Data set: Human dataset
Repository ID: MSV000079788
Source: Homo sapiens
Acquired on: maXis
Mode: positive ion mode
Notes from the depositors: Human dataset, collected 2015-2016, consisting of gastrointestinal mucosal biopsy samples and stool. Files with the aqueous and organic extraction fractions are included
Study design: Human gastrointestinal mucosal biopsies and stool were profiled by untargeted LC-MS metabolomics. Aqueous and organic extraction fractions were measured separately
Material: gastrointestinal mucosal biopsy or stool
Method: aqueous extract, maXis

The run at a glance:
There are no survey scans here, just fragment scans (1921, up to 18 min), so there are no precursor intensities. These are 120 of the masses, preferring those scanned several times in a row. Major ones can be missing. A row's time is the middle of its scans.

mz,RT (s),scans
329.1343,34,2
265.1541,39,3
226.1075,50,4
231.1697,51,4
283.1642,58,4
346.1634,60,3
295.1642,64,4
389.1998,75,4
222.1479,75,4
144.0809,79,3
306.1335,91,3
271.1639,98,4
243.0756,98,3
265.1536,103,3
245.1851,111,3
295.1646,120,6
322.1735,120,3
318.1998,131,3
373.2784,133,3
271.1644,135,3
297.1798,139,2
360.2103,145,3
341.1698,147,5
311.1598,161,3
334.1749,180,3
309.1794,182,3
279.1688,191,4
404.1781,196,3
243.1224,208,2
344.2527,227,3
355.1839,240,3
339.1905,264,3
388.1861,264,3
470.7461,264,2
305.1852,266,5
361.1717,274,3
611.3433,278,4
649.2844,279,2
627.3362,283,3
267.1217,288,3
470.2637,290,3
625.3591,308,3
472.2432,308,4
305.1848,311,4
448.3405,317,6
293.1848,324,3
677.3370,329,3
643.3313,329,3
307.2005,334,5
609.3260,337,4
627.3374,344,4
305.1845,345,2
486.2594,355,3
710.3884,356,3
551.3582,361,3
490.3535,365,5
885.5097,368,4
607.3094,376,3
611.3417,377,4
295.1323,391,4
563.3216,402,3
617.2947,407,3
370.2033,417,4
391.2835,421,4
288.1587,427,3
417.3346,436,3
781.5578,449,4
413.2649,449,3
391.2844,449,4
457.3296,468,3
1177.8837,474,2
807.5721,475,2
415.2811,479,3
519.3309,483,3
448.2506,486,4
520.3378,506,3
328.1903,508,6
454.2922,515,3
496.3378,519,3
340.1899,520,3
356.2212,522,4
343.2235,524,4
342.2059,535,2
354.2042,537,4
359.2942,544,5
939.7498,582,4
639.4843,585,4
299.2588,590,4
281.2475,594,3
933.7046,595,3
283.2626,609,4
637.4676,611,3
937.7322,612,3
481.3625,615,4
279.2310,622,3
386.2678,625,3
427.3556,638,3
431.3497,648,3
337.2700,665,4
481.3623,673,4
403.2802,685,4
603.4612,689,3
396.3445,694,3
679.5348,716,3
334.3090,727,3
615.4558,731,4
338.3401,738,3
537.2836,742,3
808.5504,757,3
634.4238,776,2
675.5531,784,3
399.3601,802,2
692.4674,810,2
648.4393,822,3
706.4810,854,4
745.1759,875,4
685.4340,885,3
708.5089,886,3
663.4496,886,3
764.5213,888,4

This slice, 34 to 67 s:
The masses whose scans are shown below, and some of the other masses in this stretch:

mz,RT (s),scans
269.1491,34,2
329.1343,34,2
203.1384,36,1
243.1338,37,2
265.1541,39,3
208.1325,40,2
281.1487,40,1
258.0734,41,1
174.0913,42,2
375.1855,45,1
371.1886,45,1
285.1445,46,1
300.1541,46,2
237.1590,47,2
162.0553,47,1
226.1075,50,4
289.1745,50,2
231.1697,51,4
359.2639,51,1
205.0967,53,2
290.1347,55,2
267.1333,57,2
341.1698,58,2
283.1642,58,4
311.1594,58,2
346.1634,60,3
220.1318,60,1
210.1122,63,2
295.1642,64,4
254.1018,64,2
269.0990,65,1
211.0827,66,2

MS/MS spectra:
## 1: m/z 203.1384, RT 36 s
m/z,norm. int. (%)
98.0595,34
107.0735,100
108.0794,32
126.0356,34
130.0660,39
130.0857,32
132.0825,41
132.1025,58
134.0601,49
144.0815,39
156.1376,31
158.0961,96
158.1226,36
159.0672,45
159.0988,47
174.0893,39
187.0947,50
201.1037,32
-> Ion C9H19N2O3+, likely [M+H]+ of C9H18N2O3; structure open. Much of the strong signal is not assigned to this ion.

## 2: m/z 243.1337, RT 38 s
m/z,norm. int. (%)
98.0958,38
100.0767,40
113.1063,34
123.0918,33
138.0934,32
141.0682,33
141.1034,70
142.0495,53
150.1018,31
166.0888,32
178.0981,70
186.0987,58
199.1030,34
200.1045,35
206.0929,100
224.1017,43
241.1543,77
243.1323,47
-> Tentative composition C11H19N2O4+. A better scan would help confirm this.

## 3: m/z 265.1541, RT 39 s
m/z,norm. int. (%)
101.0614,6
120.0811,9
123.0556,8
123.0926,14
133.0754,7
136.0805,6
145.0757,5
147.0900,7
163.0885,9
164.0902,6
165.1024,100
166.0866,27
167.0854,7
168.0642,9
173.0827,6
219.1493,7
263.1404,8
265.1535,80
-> Ion C14H21N2O3+, likely [M+H]+ of C14H20N2O3; structure open. Confidence 0.73.
Fragment ions: 265.1535 = C14H21N2O3+ (precursor); 219.1493 = C13H19N2O+ (loss of CH2O2); 167.0854 = C13H11+; 166.0866 = C9H12NO2+ (loss of C5H9NO); 165.1024 = C9H13N2O+ (loss of C5H8O2); 145.0757 = C9H9N2+ (loss of C5H12O3); 133.0754 = C8H9N2+ (loss of C6H12O3); 123.0556 = C6H7N2O+ (loss of C8H14O2); 120.0811 = C8H10N+ (loss of C6H11NO3)

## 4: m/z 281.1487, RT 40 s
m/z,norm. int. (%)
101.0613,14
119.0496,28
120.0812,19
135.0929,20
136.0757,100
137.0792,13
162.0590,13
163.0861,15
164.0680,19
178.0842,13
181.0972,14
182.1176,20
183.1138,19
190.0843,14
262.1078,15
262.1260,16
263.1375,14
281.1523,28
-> Ion C14H21N2O4+, likely [M+H]+ of C14H20N2O4; structure open. Confidence 0.81.
Chance of each structure for C14H20N2O4 [M+H]+: CC(C)(C)OC(=O)NC(Cc1ccc(N)cc1)C(=O)O, p=6%; CC(C)(C)OC(=O)NC(Cc1ccc(O)cc1)C(N)=O, p=5%; Tyrosyl-Valine, CC(C)C(NC(=O)C(N)Cc1ccc(O)cc1)C(=O)O, p=3%; other, p=86%
Fragment ions: 281.1523 = C14H21N2O4+ (precursor); 263.1375 = C14H19N2O3+ (loss of H2O); 183.1138 = C9H15N2O2+ (loss of C5H6O2); 182.1176 = C10H16NO2+ (loss of C4H5NO2); 181.0972 = C9H13N2O2+ (loss of C5H8O2); 163.0861 = C9H11N2O+ (loss of C5H10O3); 136.0757 = C8H10NO+ (loss of C6H11NO3); 120.0812 = C8H10N+ (loss of C6H11NO4); 119.0496 = C8H7O+ (loss of C6H14N2O3)

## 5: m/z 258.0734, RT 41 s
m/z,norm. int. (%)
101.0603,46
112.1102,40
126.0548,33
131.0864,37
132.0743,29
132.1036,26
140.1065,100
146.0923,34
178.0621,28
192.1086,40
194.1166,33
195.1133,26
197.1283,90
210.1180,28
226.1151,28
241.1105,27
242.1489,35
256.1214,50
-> Tentative composition C12H13NNaO4+. Another ion of the same compound would help confirm this. Much of the strong signal is not assigned to this ion.

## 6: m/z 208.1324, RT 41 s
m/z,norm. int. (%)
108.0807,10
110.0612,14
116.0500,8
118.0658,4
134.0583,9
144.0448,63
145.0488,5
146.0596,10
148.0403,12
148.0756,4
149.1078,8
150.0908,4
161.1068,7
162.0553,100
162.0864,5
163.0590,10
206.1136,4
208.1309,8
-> Composition C12H18NO2+; not identified further. Much of the strong signal is not assigned to this ion.

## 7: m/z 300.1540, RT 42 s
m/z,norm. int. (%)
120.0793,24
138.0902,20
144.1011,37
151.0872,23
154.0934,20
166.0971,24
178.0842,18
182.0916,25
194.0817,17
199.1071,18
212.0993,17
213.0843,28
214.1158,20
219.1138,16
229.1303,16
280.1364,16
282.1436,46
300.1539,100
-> Precursor loses H2O to 282.1436. Low-mass fragments fit 166.0971 C8H12N3O+. Formula: undetermined. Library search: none.

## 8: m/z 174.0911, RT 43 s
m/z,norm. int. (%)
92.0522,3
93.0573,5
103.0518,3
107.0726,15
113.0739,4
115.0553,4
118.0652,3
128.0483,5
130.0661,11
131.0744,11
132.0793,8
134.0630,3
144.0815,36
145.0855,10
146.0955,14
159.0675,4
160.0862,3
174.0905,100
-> Ion C11H12NO+, likely [M+H]+ of C11H11NO; structure open. A better scan would help confirm this. Confidence 0.85.
Chance of each structure for C11H11NO [M+H]+: Pyroquilon, O=C1CCc2cccc3c2N1CC3, p=15%; 2,6-dimethyl-4H-quinolin-3-one, CC1=Nc2ccc(C)cc2CC1=O, p=3%; other, p=82%
Fragment ions: 174.0905 = C11H12NO+ (precursor); 159.0675 = C10H9NO+•; 146.0955 = C10H12N+ (loss of CO); 144.0815 = C10H10N+ (loss of CH2O); 118.0652 = C8H8N+ (loss of C3H4O); 107.0726 = C7H9N+•; 93.0573 = C6H7N+•

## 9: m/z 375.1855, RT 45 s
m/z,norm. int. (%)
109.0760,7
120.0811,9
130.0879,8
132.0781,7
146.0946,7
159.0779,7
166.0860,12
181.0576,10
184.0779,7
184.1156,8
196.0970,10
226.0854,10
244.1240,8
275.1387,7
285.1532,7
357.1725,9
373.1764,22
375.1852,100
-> Low-mass fragments fit 120.0811 C8H10N+, 109.0760 C6H9N2+. Possible markers: 120.0811 (phenylalanine immonium). Formula: undetermined. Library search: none.

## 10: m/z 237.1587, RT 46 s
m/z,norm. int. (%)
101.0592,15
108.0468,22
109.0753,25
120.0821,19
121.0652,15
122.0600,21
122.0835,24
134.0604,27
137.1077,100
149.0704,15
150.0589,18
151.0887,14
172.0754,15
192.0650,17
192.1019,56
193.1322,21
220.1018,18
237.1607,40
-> Tentative composition C13H21N2O2+. Confidence 0.61.
Fragment ions: 237.1607 = C13H21N2O2+ (precursor); 192.1019 = C11H14NO2+ (loss of C2H7N); 149.0704 = C8H9N2O+ (loss of C5H12O); 137.1077 = C8H13N2+ (loss of C5H8O2); 134.0604 = C8H8NO+ (loss of C5H13NO); 122.0835 = C7H10N2+•; 122.0600 = C7H8NO+ (loss of C6H13NO); 121.0652 = C8H9O+ (loss of C5H12N2O); 109.0753 = C6H9N2+ (loss of C7H12O2); 101.0592 = C5H9O2+ (loss of C8H12N2)

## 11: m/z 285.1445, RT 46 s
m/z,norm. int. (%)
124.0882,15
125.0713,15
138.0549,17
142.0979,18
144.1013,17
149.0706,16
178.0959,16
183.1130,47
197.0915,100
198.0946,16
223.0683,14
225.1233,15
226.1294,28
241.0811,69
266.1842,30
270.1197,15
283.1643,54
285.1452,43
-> Tentative composition C13H21N2O5+. Confidence 0.59.
Chance of each structure for C13H20N2O5 [M+H]+: Palythene, CC=CNC1=C(OC)C(=NCC(=O)O)CC(O)(CO)C1, p=20%; other, p=80%
Fragment ions: 285.1452 = C13H21N2O5+ (precursor); 270.1197 = C12H18N2O5+•; 241.0811 = C10H13N2O5+ (loss of C3H8); 225.1233 = C11H17N2O3+ (loss of C2H4O2); 197.0915 = C9H13N2O3+ (loss of C4H8O2); 183.1130 = C9H15N2O2+ (loss of C4H6O3); 149.0706 = C8H9N2O+ (loss of C5H12O4); 144.1013 = C7H14NO2+ (loss of C6H7NO3); 138.0549 = C7H8NO2+ (loss of C6H13NO3); 125.0713 = C6H9N2O+ (loss of C7H12O4)

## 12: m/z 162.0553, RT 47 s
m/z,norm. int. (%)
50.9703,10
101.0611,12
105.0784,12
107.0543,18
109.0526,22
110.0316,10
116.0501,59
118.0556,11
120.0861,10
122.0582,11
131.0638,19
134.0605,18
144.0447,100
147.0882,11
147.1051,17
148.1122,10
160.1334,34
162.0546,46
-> Tentative composition C9H8NO2+. Confidence 0.68.
Chance of each structure for C9H7NO2 [M+H]+: 2,8-Quinolinediol, O=c1ccc2cccc(O)c2[nH]1, p=10%; other, p=90%
Fragment ions: 162.0546 = C9H8NO2+ (precursor); 144.0447 = C9H6NO+ (loss of H2O); 134.0605 = C8H8NO+ (loss of CO); 116.0501 = C8H6N+ (loss of CH2O2); 109.0526 = C6H7NO+•

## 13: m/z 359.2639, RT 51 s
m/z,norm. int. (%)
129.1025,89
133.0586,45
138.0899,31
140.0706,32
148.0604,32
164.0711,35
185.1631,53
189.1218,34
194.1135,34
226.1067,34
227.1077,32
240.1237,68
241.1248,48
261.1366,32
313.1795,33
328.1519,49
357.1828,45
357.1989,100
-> Low-mass fragments fit 129.1025 C6H13N2O+. Formula: undetermined. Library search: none.

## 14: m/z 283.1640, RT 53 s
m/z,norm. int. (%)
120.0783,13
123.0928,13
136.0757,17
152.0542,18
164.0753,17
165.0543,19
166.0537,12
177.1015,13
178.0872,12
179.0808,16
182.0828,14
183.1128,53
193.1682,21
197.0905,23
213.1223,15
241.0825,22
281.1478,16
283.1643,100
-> Tentative composition C14H23N2O4+. A better scan would help confirm this. Confidence 0.72.
Fragment ions: 283.1643 = C14H23N2O4+ (precursor); 213.1223 = C10H17N2O3+ (loss of C4H6O); 183.1128 = C9H15N2O2+ (loss of C5H8O2); 182.0828 = C12H10N2+•; 179.0808 = C9H11N2O2+ (loss of C5H12O2); 178.0872 = C10H12NO2+ (loss of C4H11NO2); 177.1015 = C10H13N2O+ (loss of C4H10O3); 165.0543 = C9H9O3+ (loss of C5H14N2O); 136.0757 = C8H10NO+ (loss of C6H13NO3)

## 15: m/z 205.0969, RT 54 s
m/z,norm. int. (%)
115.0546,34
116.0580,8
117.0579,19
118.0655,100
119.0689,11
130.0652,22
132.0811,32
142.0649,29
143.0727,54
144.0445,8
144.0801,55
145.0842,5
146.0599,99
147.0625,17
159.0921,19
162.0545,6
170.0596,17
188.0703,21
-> [M+H]+, C11H12N2O2, NC(Cc1c[nH]c2ccccc12)C(=O)O, Tryptophan [level 2]. Class: Organoheterocyclic compounds > Indoles and derivatives.
Fragment ions: 188.0703 = C11H10NO2+ (loss of NH3); 170.0596 = C11H8NO+ (loss of H2O + NH3); 159.0921 = C10H11N2+ tryptophan immonium; 146.0599 = C9H8NO+ (loss of C2H5NO); 144.0801 = C10H10N+ (loss of CH3NO2); 143.0727 = C10H9N+•; 142.0649 = C10H8N+ (loss of CH5NO2); 132.0811 = C9H10N+ (*Cc1c[nH]c2ccccc12); 130.0652 = C9H8N+ indolylmethyl (quinolinium); 118.0655 = C8H8N+ (*c1c[nH]c2ccccc12); 117.0579 = C8H7N+•; 115.0546 = C9H7+ (loss of C2H6N2O2)

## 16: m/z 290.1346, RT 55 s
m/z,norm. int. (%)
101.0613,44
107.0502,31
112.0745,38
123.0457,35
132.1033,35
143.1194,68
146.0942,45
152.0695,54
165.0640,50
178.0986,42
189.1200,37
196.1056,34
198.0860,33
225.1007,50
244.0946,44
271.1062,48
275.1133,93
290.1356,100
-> Precursor loses C2H6O to 244.0946. Formula: undetermined. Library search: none.

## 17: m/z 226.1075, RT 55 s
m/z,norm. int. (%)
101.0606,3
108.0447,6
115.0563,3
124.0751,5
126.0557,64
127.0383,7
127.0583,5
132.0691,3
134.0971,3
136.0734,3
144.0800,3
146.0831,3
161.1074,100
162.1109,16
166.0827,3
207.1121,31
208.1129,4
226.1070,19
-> Low-mass fragments fit 161.1074 C10H13N2+, 126.0557 C6H8NO2+, 108.0447 C6H6NO+. Formula: undetermined. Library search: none.

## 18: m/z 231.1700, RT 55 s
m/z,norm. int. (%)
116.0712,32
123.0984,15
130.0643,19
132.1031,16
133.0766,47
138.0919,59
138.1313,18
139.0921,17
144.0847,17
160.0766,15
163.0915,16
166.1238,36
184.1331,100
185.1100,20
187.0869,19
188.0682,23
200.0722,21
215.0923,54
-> Tentative composition C11H23N2O3+. Much of the strong signal is not assigned to this ion.

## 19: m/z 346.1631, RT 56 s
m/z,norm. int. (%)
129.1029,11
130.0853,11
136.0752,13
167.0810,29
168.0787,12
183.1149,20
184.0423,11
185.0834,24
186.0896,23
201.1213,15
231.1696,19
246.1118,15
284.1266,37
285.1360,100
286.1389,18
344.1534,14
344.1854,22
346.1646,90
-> Tentative composition C19H24NO5+. A better scan would help confirm this. Confidence 0.84.
Chance of each structure for C19H23NO5 [M+H]+: Tretoquinol, COc1cc(CC2NCCc3cc(O)c(O)cc32)cc(OC)c1OC, p=13%; COC(=O)C12CCC(=O)c3ccc(C)c(c31)N(C(=O)OC(C)(C)C)C2, p=4%; other, p=83%
Fragment ions: 346.1646 = C19H24NO5+ (precursor); 285.1360 = C17H19NO3+•; 284.1266 = C17H18NO3+ (loss of C2H6O2); 246.1118 = C14H16NO3+ (loss of C5H8O2); 185.0834 = C12H11NO+•; 168.0787 = C9H12O3+•; 136.0752 = C8H10NO+; 130.0853 = C6H12NO2+

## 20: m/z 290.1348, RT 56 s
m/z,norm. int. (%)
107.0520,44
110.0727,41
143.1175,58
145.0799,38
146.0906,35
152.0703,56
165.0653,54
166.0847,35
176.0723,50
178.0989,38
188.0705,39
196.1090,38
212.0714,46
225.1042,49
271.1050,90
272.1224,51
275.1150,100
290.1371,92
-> Precursor loses C6H12O6 to 110.0727. Formula: undetermined. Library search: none.

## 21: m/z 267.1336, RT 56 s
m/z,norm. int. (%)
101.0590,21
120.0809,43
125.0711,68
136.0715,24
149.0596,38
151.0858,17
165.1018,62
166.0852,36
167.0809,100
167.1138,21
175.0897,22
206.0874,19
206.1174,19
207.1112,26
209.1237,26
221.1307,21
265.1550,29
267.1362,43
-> Tentative composition C13H19N2O4+.

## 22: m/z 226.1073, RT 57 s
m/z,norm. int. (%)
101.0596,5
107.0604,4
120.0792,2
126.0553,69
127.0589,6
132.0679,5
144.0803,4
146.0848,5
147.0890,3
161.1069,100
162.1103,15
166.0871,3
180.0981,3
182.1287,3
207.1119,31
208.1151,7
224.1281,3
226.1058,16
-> Low-mass fragments fit 161.1069 C10H13N2+, 126.0553 C6H8NO2+. Formula: undetermined. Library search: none.

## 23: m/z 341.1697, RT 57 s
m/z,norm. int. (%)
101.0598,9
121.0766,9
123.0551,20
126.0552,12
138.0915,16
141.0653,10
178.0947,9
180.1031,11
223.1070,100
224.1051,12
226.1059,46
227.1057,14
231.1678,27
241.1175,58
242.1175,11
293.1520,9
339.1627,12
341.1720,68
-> Ion C16H25N2O6+, likely [M+H]+ of C16H24N2O6; structure open. A better scan would help confirm this. Confidence 0.80.
Fragment ions: 341.1720 = C16H25N2O6+ (precursor); 242.1175 = C15H16NO2+; 241.1175 = C11H17N2O4+ (loss of C5H8O2); 227.1057 = C15H15O2+; 224.1051 = C12H16O4+•; 223.1070 = C11H15N2O3+ (loss of C5H10O3); 141.0653 = C6H9N2O2+; 138.0915 = C8H12NO+; 126.0552 = C6H8NO2+; 123.0551 = C6H7N2O+; 121.0766 = C7H9N2+; 101.0598 = C5H9O2+

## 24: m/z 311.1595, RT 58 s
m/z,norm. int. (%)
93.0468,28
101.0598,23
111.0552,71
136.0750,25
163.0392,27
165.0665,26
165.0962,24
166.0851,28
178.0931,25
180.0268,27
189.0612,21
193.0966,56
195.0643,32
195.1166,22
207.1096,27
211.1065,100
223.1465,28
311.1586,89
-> Tentative composition C15H23N2O5+. A better scan would help confirm this.

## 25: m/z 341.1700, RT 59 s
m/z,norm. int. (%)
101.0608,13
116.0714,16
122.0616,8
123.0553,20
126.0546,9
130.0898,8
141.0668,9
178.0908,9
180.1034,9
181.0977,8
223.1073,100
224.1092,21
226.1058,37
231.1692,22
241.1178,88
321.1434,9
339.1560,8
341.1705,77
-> Ion C16H25N2O6+, likely [M+H]+ of C16H24N2O6; structure open. A better scan would help confirm this. Confidence 0.78.
Fragment ions: 341.1705 = C16H25N2O6+ (precursor); 241.1178 = C11H17N2O4+ (loss of C5H8O2); 223.1073 = C11H15N2O3+ (loss of C5H10O3); 181.0977 = C9H13N2O2+ (loss of C7H12O4); 141.0668 = C6H9N2O2+; 126.0546 = C6H8NO2+; 123.0553 = C6H7N2O+; 116.0714 = C5H10NO2+

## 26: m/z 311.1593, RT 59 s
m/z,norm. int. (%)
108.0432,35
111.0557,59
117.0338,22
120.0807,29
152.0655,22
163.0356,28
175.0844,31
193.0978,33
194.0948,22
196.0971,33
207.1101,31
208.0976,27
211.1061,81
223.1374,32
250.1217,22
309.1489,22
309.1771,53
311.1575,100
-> Low-mass fragments fit 120.0807 C8H10N+, 111.0557 C5H7N2O+. Possible markers: 120.0807 (phenylalanine immonium). Formula: undetermined. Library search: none.

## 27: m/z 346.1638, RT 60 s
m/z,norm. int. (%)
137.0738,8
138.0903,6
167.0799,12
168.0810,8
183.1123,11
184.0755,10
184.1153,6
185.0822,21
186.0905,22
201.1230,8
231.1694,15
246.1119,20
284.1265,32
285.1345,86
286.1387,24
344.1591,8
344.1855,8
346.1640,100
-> Tentative composition C19H24NO5+. Confidence 0.79.
Fragment ions: 285.1345 = C17H19NO3+•; 284.1265 = C17H18NO3+ (loss of C2H6O2); 246.1119 = C14H16NO3+ (loss of C5H8O2); 186.0905 = C12H12NO+ (loss of C7H12O4); 184.0755 = C12H10NO+ (loss of C7H14O4); 168.0810 = C12H10N+ (loss of C7H14O5)

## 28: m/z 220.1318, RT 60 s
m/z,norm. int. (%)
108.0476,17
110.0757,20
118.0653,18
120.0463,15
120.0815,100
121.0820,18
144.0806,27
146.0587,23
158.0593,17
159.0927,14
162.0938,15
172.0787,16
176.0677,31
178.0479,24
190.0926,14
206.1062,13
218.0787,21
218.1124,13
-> Tentative composition C13H18NO2+. Much of the strong signal is not assigned to this ion.

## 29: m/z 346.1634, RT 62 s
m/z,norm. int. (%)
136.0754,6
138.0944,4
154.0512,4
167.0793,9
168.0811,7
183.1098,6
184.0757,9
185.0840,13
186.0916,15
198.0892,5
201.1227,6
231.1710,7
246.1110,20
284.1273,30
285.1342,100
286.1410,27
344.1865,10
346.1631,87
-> Tentative composition C19H24NO5+. A better scan would help confirm this. Confidence 0.78.
Fragment ions: 346.1631 = C19H24NO5+ (precursor); 285.1342 = C17H19NO3+•; 284.1273 = C17H18NO3+ (loss of C2H6O2); 246.1110 = C14H16NO3+ (loss of C5H8O2); 186.0916 = C12H12NO+ (loss of C7H12O4); 185.0840 = C12H11NO+•; 184.0757 = C12H10NO+ (loss of C7H14O4); 168.0811 = C12H10N+ (loss of C7H14O5); 136.0754 = C8H10NO+

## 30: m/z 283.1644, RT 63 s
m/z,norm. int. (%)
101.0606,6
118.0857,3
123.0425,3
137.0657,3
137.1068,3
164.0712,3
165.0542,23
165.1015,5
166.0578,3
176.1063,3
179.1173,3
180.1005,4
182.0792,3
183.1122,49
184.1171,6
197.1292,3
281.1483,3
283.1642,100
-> Ion C14H23N2O4+, likely [M+H]+ of C14H22N2O4; structure open. Confidence 0.80.
Fragment ions: 283.1642 = C14H23N2O4+ (precursor); 197.1292 = C10H17N2O2+ (loss of C4H6O2); 183.1122 = C9H15N2O2+ (loss of C5H8O2); 179.1173 = C10H15N2O+ (loss of C4H8O3); 176.1063 = C11H14NO+ (loss of C3H9NO3); 165.1015 = C9H13N2O+ (loss of C5H10O3); 165.0542 = C9H9O3+ (loss of C5H14N2O); 164.0712 = C9H10NO2+ (loss of C5H13NO2); 137.1068 = C8H13N2+ (loss of C6H10O4); 118.0857 = C5H12NO2+ (loss of C9H11NO2); 101.0606 = C5H9O2+ (loss of C9H14N2O2)

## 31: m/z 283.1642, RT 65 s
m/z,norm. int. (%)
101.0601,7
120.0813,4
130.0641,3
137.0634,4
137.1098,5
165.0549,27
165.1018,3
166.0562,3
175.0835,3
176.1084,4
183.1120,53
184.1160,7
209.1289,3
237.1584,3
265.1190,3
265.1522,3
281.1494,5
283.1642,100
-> Ion C14H23N2O4+, likely [M+H]+ of C14H22N2O4; structure open. Confidence 0.83.
Fragment ions: 283.1642 = C14H23N2O4+ (precursor); 237.1584 = C13H21N2O2+ (loss of CH2O2); 209.1289 = C11H17N2O2+ (loss of C3H6O2); 183.1120 = C9H15N2O2+ (loss of C5H8O2); 165.1018 = C9H13N2O+ (loss of C5H10O3); 165.0549 = C9H9O3+ (loss of C5H14N2O); 130.0641 = C9H8N+; 120.0813 = C8H10N+ (loss of C6H13NO4); 101.0601 = C5H9O2+ (loss of C9H14N2O2)

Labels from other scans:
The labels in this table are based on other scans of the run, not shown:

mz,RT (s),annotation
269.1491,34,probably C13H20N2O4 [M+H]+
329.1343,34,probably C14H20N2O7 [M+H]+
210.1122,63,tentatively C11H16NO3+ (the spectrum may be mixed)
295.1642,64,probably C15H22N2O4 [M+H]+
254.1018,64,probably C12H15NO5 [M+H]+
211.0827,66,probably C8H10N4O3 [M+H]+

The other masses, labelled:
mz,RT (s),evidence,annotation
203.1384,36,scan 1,probably C9H18N2O3 [M+H]+ (the spectrum may be mixed)
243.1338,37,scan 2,tentatively C11H19N2O4+
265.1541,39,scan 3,probably C14H20N2O3 [M+H]+
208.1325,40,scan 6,probably C12H18NO2+ (the spectrum may be mixed)
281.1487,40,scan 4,probably C14H20N2O4 [M+H]+
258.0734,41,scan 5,tentatively C12H13NNaO4+ (the spectrum may be mixed)
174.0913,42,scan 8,probably C11H11NO [M+H]+
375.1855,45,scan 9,unknown
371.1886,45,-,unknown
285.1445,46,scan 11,tentatively C13H21N2O5+
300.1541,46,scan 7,unknown
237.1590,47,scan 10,tentatively C13H21N2O2+
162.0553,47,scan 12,tentatively C9H8NO2+
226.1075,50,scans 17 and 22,unknown
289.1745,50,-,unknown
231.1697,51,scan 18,tentatively C11H23N2O3+ (the spectrum may be mixed)
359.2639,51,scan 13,unknown
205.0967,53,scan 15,"putatively Tryptophan, C11H12N2O2 [M+H]+"
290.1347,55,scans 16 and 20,unknown
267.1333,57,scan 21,tentatively C13H19N2O4+
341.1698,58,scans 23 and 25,probably C16H24N2O6 [M+H]+
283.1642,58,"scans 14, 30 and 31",probably C14H22N2O4 [M+H]+
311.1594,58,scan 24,tentatively C15H23N2O5+
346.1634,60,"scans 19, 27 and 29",tentatively C19H24NO5+
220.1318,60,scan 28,tentatively C13H18NO2+ (the spectrum may be mixed)
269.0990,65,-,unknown